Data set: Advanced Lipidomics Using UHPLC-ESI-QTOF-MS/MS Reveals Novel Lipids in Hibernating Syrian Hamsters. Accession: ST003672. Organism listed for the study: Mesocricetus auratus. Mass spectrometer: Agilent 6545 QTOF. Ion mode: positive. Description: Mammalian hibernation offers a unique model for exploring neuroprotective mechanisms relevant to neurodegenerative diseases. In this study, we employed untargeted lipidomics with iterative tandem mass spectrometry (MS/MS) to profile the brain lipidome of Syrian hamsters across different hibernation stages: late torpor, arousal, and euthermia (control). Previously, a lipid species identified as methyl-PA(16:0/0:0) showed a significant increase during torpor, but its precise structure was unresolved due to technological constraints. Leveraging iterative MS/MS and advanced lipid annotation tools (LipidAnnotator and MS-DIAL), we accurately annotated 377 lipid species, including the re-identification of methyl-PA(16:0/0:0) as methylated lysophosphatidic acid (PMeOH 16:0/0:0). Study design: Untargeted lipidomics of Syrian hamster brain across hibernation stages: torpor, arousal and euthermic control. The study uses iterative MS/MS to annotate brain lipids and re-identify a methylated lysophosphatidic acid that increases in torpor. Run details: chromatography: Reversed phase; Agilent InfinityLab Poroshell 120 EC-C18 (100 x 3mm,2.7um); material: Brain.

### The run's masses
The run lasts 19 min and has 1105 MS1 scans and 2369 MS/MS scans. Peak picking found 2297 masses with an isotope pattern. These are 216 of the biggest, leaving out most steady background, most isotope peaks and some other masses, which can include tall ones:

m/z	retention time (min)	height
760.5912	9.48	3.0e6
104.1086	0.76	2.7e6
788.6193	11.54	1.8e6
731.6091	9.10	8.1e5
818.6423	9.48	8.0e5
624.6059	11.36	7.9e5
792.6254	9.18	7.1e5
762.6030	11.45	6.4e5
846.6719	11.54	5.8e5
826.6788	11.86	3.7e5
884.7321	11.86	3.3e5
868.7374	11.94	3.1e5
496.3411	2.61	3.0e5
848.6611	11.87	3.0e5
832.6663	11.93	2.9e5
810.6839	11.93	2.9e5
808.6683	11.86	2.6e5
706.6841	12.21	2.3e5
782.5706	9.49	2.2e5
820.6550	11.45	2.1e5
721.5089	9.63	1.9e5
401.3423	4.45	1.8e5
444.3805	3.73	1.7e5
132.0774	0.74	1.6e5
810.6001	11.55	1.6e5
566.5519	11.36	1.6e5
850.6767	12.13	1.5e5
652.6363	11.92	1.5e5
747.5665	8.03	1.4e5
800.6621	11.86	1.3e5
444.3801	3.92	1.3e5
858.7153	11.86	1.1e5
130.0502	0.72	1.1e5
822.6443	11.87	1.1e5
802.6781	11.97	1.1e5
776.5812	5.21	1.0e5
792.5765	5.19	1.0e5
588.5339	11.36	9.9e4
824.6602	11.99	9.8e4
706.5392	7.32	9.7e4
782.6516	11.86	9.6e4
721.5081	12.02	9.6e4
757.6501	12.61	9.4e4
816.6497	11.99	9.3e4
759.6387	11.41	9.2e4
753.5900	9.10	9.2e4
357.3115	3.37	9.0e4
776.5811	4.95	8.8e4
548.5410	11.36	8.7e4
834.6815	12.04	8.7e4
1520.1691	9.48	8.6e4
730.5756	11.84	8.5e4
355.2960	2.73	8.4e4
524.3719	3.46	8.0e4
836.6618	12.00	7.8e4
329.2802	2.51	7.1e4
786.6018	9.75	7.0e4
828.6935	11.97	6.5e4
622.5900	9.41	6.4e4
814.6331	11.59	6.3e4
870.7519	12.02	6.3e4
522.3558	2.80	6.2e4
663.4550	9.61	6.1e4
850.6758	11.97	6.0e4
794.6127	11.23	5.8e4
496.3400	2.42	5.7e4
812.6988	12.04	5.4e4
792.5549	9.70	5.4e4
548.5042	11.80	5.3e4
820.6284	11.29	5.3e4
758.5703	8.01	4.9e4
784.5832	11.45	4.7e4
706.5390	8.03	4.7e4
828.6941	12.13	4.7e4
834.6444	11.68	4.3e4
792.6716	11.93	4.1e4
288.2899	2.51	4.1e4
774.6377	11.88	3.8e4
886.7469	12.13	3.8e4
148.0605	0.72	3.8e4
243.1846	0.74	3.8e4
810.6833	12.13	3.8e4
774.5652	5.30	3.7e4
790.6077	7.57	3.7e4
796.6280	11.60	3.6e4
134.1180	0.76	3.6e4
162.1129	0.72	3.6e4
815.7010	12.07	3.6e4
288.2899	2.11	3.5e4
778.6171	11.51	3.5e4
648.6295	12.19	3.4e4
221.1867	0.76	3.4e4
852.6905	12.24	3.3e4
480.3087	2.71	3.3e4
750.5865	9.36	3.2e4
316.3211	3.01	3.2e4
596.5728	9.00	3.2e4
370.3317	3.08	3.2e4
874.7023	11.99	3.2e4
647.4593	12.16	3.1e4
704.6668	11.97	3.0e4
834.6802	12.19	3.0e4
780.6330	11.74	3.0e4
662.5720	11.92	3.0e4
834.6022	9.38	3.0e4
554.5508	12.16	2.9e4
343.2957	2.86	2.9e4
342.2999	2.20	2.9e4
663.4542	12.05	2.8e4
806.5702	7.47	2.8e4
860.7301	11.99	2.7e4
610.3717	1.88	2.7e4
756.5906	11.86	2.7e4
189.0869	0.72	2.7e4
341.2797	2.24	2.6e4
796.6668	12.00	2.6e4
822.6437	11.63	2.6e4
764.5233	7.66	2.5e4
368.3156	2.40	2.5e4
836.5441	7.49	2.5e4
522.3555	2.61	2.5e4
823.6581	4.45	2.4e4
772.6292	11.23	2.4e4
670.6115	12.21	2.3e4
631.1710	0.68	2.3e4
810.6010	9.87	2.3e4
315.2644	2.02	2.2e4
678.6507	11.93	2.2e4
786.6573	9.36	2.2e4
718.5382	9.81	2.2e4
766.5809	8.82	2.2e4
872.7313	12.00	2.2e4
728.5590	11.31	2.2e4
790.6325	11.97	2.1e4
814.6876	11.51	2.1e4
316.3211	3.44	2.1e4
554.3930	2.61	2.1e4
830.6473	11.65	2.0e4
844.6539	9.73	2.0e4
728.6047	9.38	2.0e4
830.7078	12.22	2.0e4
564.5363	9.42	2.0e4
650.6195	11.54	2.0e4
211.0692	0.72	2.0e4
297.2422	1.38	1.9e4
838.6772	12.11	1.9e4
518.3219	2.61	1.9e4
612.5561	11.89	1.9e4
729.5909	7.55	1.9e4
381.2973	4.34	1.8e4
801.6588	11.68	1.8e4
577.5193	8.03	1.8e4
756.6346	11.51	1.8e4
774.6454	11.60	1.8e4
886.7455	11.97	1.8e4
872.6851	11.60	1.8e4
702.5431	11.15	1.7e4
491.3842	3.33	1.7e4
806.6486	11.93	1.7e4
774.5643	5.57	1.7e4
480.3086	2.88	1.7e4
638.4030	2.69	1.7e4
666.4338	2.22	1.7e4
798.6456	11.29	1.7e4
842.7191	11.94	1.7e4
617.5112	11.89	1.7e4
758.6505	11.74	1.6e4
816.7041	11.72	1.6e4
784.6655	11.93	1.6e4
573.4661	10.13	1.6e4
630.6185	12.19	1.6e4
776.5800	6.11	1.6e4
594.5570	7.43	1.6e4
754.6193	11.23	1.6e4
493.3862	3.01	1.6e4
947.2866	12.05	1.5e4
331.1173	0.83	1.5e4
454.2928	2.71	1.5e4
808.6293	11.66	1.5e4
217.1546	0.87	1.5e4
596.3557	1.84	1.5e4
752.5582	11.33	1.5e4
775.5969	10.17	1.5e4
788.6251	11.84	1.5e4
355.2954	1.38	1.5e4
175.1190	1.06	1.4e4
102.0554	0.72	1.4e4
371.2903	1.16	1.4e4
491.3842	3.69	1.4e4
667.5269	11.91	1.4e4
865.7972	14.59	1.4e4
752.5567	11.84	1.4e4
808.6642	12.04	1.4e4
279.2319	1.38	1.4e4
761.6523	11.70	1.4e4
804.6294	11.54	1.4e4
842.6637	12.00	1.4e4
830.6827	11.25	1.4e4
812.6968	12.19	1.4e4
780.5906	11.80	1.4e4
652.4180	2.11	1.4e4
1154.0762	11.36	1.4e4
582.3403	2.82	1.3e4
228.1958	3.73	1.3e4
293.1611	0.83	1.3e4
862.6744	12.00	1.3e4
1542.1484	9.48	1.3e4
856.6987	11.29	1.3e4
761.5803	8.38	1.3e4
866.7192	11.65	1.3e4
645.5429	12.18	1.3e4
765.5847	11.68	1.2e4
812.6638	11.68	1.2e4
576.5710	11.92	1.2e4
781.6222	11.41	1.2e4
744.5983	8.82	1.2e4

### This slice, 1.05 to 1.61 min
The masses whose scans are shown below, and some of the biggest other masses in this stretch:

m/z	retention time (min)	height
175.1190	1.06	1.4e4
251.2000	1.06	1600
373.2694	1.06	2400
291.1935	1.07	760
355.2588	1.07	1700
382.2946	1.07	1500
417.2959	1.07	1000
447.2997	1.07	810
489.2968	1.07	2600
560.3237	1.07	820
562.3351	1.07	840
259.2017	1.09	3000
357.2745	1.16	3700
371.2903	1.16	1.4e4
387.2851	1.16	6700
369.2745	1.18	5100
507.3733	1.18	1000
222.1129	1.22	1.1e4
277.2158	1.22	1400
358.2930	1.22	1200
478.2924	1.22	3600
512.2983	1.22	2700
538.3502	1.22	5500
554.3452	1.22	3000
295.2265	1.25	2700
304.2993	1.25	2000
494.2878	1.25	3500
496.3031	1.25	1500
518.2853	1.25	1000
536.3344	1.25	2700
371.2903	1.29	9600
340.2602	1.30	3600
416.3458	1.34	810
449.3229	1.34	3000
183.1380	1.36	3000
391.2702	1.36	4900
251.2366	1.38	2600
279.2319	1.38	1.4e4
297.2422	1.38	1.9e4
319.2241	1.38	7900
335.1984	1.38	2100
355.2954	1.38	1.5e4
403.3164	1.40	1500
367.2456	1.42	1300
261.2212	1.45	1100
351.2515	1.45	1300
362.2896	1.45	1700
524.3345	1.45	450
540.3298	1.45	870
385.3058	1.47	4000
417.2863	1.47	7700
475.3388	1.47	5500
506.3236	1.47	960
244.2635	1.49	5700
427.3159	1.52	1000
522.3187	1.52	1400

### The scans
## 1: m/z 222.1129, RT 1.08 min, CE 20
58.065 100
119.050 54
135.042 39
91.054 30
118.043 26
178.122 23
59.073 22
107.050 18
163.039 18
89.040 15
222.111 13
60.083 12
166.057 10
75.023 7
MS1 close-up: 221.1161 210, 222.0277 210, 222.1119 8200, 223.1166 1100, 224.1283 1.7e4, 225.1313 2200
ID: Composition C12H16NO3+; not identified further.
Peak formulas, by exact mass: 222.111 C12H16NO3+ precursor; 178.122 C11H16NO+; 163.039 C9H7O3+; 119.050 C8H7O+; 107.050 C7H7O+; 91.054 C7H7+; 58.065 C3H8N+

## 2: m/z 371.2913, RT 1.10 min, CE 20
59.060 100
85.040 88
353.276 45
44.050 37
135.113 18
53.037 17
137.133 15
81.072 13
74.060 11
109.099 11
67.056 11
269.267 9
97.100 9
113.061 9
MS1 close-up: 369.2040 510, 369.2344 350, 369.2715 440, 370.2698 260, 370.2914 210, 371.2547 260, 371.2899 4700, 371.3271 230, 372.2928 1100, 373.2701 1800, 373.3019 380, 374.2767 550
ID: Ion formula probably C20H39N2O4+.
Peak formulas, by exact mass: 137.133 C10H17+; 135.113 C5H15N2O2+; 85.040 C3H5N2O+; 74.060 C3H8NO+; 59.060 C2H7N2+; 44.050 C2H6N+

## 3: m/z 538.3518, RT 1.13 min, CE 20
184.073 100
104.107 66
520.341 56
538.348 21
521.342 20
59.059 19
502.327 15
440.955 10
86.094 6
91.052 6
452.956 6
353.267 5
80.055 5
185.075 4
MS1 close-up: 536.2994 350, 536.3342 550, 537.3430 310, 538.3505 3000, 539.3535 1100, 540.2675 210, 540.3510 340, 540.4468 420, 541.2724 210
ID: Probably LPC 18:1;O, C26H52NO8P, as [M+H]+.
Peak formulas, by exact mass: 538.348 C26H53NO8P+ precursor; 520.341 C26H51NO7P+; 502.327 C26H49NO6P+; 353.267 C21H37O4+; 184.073 C5H15NO4P+; 104.107 C5H14NO+

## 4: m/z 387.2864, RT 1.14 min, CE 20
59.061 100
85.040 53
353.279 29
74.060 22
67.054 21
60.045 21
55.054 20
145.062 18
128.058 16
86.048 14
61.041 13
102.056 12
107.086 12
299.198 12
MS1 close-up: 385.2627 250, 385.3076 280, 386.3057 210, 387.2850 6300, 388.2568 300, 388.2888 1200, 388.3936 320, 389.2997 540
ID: Ion formula probably C20H39N2O5+. This ion alone may not settle the call.
Peak formulas, by exact mass: 145.062 C5H9N2O3+; 107.086 C8H11+; 85.040 C3H5N2O+; 74.060 C3H8NO+; 67.054 C5H7+; 60.045 C2H6NO+; 59.061 C2H7N2+; 55.054 C4H7+

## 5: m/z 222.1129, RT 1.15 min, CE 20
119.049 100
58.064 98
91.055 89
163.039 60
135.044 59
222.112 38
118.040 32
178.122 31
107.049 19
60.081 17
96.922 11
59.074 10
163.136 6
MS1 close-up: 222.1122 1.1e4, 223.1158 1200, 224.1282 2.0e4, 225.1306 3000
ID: Composition C12H16NO3+; not identified further.
Peak formulas, by exact mass: 222.112 C12H16NO3+ precursor; 178.122 C11H16NO+; 163.039 C9H7O3+; 135.044 C8H7O2+; 119.049 C8H7O+; 118.040 C8H6O+•; 107.049 C7H7O+; 91.055 C7H7+; 60.081 C3H10N+; 58.064 C3H8N+

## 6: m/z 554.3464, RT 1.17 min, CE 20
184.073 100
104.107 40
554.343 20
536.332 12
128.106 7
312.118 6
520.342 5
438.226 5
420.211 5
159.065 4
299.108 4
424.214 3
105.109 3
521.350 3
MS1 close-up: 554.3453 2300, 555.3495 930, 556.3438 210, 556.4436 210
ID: Tentatively the lipid PC 18:0;O (C26H52NO9P, [M+H]+).
Peak formulas, by exact mass: 554.343 C26H53NO9P+ precursor; 438.226 C19H37NO8P+; 184.073 C5H15NO4P+; 159.065 C7H11O4+; 128.106 C7H14NO+; 104.107 C5H14NO+

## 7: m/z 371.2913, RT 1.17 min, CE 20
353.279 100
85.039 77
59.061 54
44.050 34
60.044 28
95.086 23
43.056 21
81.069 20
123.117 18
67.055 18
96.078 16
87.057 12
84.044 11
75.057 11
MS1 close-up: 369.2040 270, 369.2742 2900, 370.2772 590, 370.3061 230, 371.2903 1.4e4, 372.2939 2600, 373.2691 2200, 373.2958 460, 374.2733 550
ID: Ion formula probably C20H39N2O4+.
Peak formulas, by exact mass: 353.279 C20H37N2O3+; 123.117 C9H15+; 95.086 C7H11+; 85.039 C3H5N2O+; 84.044 C4H6NO+; 81.069 C6H9+; 60.044 C2H6NO+; 59.061 C2H7N2+; 44.050 C2H6N+

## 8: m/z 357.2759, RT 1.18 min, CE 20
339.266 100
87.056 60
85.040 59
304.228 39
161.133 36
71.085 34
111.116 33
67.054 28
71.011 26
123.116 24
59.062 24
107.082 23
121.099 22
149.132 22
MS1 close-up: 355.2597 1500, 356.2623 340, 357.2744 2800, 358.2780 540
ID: Ion formula probably C19H37N2O4+.
Peak formulas, by exact mass: 161.133 C12H17+; 149.132 C11H17+; 123.116 C9H15+; 111.116 C8H15+; 107.082 C3H11N2O2+; 87.056 C3H7N2O+; 85.040 C3H5N2O+; 71.085 C5H11+; 67.054 C5H7+

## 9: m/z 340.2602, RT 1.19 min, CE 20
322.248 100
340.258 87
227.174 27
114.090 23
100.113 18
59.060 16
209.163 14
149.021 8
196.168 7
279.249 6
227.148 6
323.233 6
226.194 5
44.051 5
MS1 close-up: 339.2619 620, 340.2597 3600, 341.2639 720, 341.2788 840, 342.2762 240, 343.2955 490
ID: Ion formula probably C18H34N3O3+. This spectrum alone may not be enough to confirm it.
Peak formulas, by exact mass: 340.258 C18H34N3O3+ precursor; 323.233 C18H31N2O3+; 322.248 C18H32N3O2+; 59.060 C2H7N2+
Candidates for C18H33N3O3 [M+H]+, with the chance of each: O=C1CCCCCNC(=O)CCCCCNC(=O)CCCCCN1: 31%; 1-[4,6-bis(1-hydroxypentyl)-1,3,5-triazin-2-yl]pentan-1-ol, CCCCC(O)c1nc(C(O)CCCC)nc(C(O)CCCC)n1: 3%; other: 66%

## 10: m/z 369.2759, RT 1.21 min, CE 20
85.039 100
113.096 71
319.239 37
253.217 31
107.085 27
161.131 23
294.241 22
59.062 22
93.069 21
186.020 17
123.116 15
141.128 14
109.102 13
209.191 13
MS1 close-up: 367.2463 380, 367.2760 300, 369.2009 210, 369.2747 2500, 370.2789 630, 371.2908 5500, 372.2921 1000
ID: Ion formula probably C20H37N2O4+.
Peak formulas, by exact mass: 319.239 C19H31N2O2+; 253.217 C16H29O2+; 141.128 C9H17O+; 123.116 C9H15+; 113.096 C7H13O+; 107.085 C8H11+; 93.069 C7H9+; 85.039 C3H5N2O+

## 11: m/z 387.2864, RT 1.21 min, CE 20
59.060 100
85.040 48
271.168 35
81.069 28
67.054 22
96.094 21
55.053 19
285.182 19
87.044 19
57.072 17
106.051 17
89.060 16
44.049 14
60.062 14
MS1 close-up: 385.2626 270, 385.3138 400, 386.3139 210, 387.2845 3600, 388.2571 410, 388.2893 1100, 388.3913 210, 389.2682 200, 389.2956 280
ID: Ion formula probably C20H39N2O5+. This ion alone may not settle the call.
Peak formulas, by exact mass: 87.044 C4H7O2+; 85.040 C3H5N2O+; 81.069 C6H9+; 67.054 C5H7+; 59.060 C2H7N2+; 55.053 C4H7+; 44.049 C2H6N+

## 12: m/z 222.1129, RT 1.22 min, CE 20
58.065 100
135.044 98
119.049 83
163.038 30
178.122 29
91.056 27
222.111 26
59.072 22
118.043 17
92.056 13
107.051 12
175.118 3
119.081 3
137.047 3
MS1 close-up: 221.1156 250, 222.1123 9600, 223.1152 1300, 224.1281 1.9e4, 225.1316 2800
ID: Composition C12H16NO3+; not identified further.
Peak formulas, by exact mass: 222.111 C12H16NO3+ precursor; 178.122 C11H16NO+; 135.044 C8H7O2+; 119.049 C8H7O+; 58.065 C3H8N+

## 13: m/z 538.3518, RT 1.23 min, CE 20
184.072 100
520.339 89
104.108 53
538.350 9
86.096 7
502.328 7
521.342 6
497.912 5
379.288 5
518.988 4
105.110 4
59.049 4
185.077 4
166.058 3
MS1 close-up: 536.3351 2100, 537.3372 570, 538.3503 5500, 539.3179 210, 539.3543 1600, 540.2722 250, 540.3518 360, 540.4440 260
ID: Probably LPC 18:1;O, C26H52NO8P, as [M+H]+.
Peak formulas, by exact mass: 538.350 C26H53NO8P+ precursor; 520.339 C26H51NO7P+; 502.328 C26H49NO6P+; 184.072 C5H15NO4P+; 104.108 C5H14NO+; 86.096 C5H12N+

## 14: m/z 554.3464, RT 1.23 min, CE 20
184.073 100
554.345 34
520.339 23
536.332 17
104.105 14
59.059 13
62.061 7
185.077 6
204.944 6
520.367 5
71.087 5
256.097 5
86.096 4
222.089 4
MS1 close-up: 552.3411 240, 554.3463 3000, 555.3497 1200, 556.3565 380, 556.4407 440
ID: Likely formula C26H52NO9P ([M+H]+, ion C26H53NO9P+). Likely class: Glycerophospholipids.
Peak formulas, by exact mass: 554.345 C26H53NO9P+ precursor; 256.097 C15H14NO3+; 222.089 C8H17NO4P+; 184.073 C5H15NO4P+; 86.096 C5H12N+
Candidates for C26H52NO9P [M+H]+, with the chance of each: CC(=O)OC(COCCCCCCCCCCCCCCCC(=O)O)COP(=O)([O-])OCC[N+](C)(C)C: 9%; other: 91%

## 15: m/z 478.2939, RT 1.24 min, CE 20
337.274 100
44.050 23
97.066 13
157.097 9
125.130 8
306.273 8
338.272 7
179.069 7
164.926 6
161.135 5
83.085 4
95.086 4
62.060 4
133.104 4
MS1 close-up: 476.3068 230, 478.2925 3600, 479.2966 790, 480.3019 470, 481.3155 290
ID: Fragments are those of a lysophosphatidylethanolamine. Mass fits LPE 18:2, C23H44NO7P, as [M+H]+.
Peak formulas, by exact mass: 337.274 C21H37O3+; 97.066 C6H9O+; 95.086 C7H11+; 83.085 C6H11+; 44.050 C2H6N+

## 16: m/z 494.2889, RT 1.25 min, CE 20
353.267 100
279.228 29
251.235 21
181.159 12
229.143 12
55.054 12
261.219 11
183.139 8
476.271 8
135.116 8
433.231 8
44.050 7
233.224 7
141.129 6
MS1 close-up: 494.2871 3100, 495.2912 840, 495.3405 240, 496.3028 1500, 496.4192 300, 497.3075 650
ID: Composition C23H45NO8P+; not identified further.
Peak formulas, by exact mass: 353.267 C21H37O4+; 229.143 C12H21O4+; 183.139 C11H19O2+; 181.159 C12H21O+; 135.116 C10H15+; 55.054 C4H7+; 44.050 C2H6N+

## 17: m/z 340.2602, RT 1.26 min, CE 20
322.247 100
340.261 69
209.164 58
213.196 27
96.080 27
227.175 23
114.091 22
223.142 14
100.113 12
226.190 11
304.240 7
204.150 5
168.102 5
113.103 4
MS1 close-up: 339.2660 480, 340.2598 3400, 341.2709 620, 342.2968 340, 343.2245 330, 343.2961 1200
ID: Likely formula C18H33N3O3 ([M+H]+, ion C18H34N3O3+).
Peak formulas, by exact mass: 340.261 C18H34N3O3+ precursor; 227.175 C12H23N2O2+; 213.196 C12H25N2O+; 209.164 C12H21N2O+; 168.102 C9H14NO2+; 114.091 C6H12NO+; 96.080 C6H10N+
Candidates for C18H33N3O3 [M+H]+, with the chance of each: O=C1CCCCCNC(=O)CCCCCNC(=O)CCCCCN1: 20%; O=C1CCCCCNC(=O)CCCCC(=O)NCCCCCCN1 (in silico): 15%; other: 65%

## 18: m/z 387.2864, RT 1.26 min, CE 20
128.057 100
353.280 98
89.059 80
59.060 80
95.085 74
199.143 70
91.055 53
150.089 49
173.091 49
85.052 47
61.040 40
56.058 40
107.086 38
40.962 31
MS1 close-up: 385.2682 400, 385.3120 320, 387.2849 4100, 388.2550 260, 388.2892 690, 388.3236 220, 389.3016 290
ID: Ion formula probably C20H39N2O5+. This ion alone may not settle the call.
Peak formulas, by exact mass: 173.091 C7H13N2O3+; 107.086 C8H11+; 95.085 C7H11+; 59.060 C2H7N2+

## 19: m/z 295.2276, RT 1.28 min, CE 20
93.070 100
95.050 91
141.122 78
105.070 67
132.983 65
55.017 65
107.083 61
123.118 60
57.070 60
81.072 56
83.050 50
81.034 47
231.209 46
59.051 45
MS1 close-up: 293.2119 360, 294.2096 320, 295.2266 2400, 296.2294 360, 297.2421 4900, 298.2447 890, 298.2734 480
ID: Likely formula C18H30O3 ([M+H]+, ion C18H31O3+).

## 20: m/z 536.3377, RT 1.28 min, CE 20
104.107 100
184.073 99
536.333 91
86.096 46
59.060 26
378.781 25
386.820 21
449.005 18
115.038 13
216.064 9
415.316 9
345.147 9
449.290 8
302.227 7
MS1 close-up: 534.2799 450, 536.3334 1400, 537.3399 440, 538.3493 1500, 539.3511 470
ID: Comes out with scan 6, and the two masses fit one molecule, C26H52NO9P, as [M+H]+ there and [M+H-H2O]+ here. From this scan alone: Tentatively the lipid LPC 18:2;O (C26H50NO8P, [M+H]+).
Peak formulas, by exact mass: 536.333 C26H51NO8P+ precursor; 184.073 C5H15NO4P+; 104.107 C5H14NO+; 86.096 C5H12N+

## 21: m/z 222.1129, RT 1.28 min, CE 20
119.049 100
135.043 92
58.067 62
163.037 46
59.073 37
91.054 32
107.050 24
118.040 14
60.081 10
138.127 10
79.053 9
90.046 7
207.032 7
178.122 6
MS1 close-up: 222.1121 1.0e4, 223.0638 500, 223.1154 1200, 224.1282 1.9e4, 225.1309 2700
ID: Composition C12H16NO3+; not identified further.
Peak formulas, by exact mass: 178.122 C11H16NO+; 138.127 C9H16N+; 135.043 C8H7O2+; 119.049 C8H7O+; 91.054 C7H7+; 79.053 C6H7+; 60.081 C3H10N+

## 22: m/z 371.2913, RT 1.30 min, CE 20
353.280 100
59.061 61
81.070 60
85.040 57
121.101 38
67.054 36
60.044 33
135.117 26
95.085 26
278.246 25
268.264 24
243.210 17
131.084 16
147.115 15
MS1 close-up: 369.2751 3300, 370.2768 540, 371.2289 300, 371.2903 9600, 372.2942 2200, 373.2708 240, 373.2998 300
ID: Ion formula probably C20H39N2O4+.
Peak formulas, by exact mass: 353.280 C20H37N2O3+; 268.264 C17H34NO+; 243.210 C18H27+; 135.117 C10H15+; 121.101 C9H13+; 95.085 C7H11+; 85.040 C3H5N2O+; 81.070 C6H9+; 67.054 C5H7+; 60.044 C2H6NO+; 59.061 C2H7N2+

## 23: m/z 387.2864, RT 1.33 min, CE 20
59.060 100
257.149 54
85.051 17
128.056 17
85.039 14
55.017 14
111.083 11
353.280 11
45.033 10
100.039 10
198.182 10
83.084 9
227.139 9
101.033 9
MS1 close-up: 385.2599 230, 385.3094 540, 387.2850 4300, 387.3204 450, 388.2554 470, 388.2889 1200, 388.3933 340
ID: Low-mass fragments fit 100.039 C4H6NO2+, 85.039 C3H5N2O+, 59.060 C2H7N2+. Tentative formulas, best first: C20H39N2O5+ 0.31. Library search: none.

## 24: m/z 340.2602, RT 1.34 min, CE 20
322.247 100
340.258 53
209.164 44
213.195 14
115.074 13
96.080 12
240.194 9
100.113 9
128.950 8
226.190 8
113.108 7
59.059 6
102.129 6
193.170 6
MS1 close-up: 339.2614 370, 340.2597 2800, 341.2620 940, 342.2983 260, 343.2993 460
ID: Likely formula C18H33N3O3 ([M+H]+, ion C18H34N3O3+).
Peak formulas, by exact mass: 340.258 C18H34N3O3+ precursor; 322.247 C18H32N3O2+; 209.164 C12H21N2O+; 193.170 C12H21N2+; 100.113 C6H14N+; 96.080 C6H10N+
Candidates for C18H33N3O3 [M+H]+, with the chance of each: O=C1CCCCCNC(=O)CCCCCNC(=O)CCCCCN1: 20%; O=C1CCCCCNC(=O)CCCCC(=O)NCCCCCCN1 (in silico): 15%; other: 65%

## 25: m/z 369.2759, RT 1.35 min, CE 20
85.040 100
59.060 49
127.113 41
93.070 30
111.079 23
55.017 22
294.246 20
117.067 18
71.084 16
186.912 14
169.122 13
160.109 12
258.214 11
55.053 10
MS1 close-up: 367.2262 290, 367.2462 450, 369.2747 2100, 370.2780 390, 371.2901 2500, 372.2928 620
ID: Ion formula probably C20H37N2O4+.
Peak formulas, by exact mass: 169.122 C10H17O2+; 93.070 C7H9+; 85.040 C3H5N2O+; 59.060 C2H7N2+; 55.017 C3H3O+

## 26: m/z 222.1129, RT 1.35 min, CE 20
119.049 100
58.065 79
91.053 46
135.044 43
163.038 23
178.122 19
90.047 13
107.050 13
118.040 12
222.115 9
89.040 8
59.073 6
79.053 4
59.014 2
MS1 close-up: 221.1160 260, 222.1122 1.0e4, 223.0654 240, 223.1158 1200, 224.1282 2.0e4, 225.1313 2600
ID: Composition C12H16NO3+; not identified further.
Peak formulas, by exact mass: 222.115 C12H16NO3+ precursor; 178.122 C11H16NO+; 163.038 C9H7O3+; 135.044 C8H7O2+; 119.049 C8H7O+; 107.050 C7H7O+; 90.047 C7H6+•; 58.065 C3H8N+

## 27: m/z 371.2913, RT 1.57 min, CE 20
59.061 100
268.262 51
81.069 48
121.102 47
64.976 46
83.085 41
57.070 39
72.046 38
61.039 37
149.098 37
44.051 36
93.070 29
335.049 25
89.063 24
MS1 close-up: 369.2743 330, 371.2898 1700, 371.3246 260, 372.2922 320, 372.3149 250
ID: Ion formula probably C20H39N2O4+.
Peak formulas, by exact mass: 121.102 C9H13+; 93.070 C7H9+; 83.085 C6H11+; 81.069 C6H9+; 59.061 C2H7N2+; 57.070 C4H9+

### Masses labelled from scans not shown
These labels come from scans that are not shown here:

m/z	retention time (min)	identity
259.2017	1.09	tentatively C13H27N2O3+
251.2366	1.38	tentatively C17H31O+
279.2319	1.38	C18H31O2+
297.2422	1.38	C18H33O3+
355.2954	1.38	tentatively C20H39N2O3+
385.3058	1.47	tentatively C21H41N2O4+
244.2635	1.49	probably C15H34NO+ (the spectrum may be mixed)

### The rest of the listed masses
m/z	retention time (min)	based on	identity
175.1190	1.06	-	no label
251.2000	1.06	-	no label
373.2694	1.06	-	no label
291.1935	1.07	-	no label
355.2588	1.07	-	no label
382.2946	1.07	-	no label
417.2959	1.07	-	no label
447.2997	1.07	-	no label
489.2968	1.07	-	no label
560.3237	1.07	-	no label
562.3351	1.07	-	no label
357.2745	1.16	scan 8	tentatively C19H37N2O4+
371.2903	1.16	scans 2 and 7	tentatively C20H39N2O4+
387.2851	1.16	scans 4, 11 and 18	tentatively C20H39N2O5+
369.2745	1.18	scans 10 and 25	tentatively C20H37N2O4+
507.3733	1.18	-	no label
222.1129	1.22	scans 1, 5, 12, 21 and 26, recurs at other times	C12H16NO3+ (perhaps background, or a peak's tail)
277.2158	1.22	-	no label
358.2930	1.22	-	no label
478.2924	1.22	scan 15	LPE 18:2, C23H44NO7P [M+H]+
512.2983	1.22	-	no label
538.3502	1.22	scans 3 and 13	likely LPC 18:1;O, C26H52NO8P [M+H]+
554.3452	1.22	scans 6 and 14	tentatively PC 18:0;O, C26H52NO9P [M+H]+
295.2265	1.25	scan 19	probably C18H30O3 [M+H]+
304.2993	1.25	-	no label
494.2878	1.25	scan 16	C23H45NO8P+
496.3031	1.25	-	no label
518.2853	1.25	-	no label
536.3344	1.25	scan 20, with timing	tentatively LPC 18:2;O, C26H50NO8P [M+H]+, though it may just be [M+H-H2O]+ of the molecule that gives 554.3452 (tentatively PC 18:0;O)
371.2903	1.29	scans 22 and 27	tentatively C20H39N2O4+
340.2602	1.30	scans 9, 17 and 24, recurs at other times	probably C18H33N3O3 [M+H]+ (perhaps background, or a peak's tail)
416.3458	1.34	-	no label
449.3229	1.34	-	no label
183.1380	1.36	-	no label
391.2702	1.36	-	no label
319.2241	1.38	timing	probably [M+Na]+ of the molecule that gives 297.2422 (C18H32O3)
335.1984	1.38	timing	probably [M+K]+ of the molecule that gives 297.2422 (C18H32O3)
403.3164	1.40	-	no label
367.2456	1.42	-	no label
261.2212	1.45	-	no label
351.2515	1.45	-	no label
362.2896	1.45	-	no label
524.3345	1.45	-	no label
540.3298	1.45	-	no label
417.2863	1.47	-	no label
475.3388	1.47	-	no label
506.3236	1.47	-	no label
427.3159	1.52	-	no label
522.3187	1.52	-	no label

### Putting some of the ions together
- At 1.38 min, 3 masses probably come from one molecule, C18H32O3: 297.2422 [M+H]+, 319.2241 [M+Na]+ and 335.1984 [M+K]+.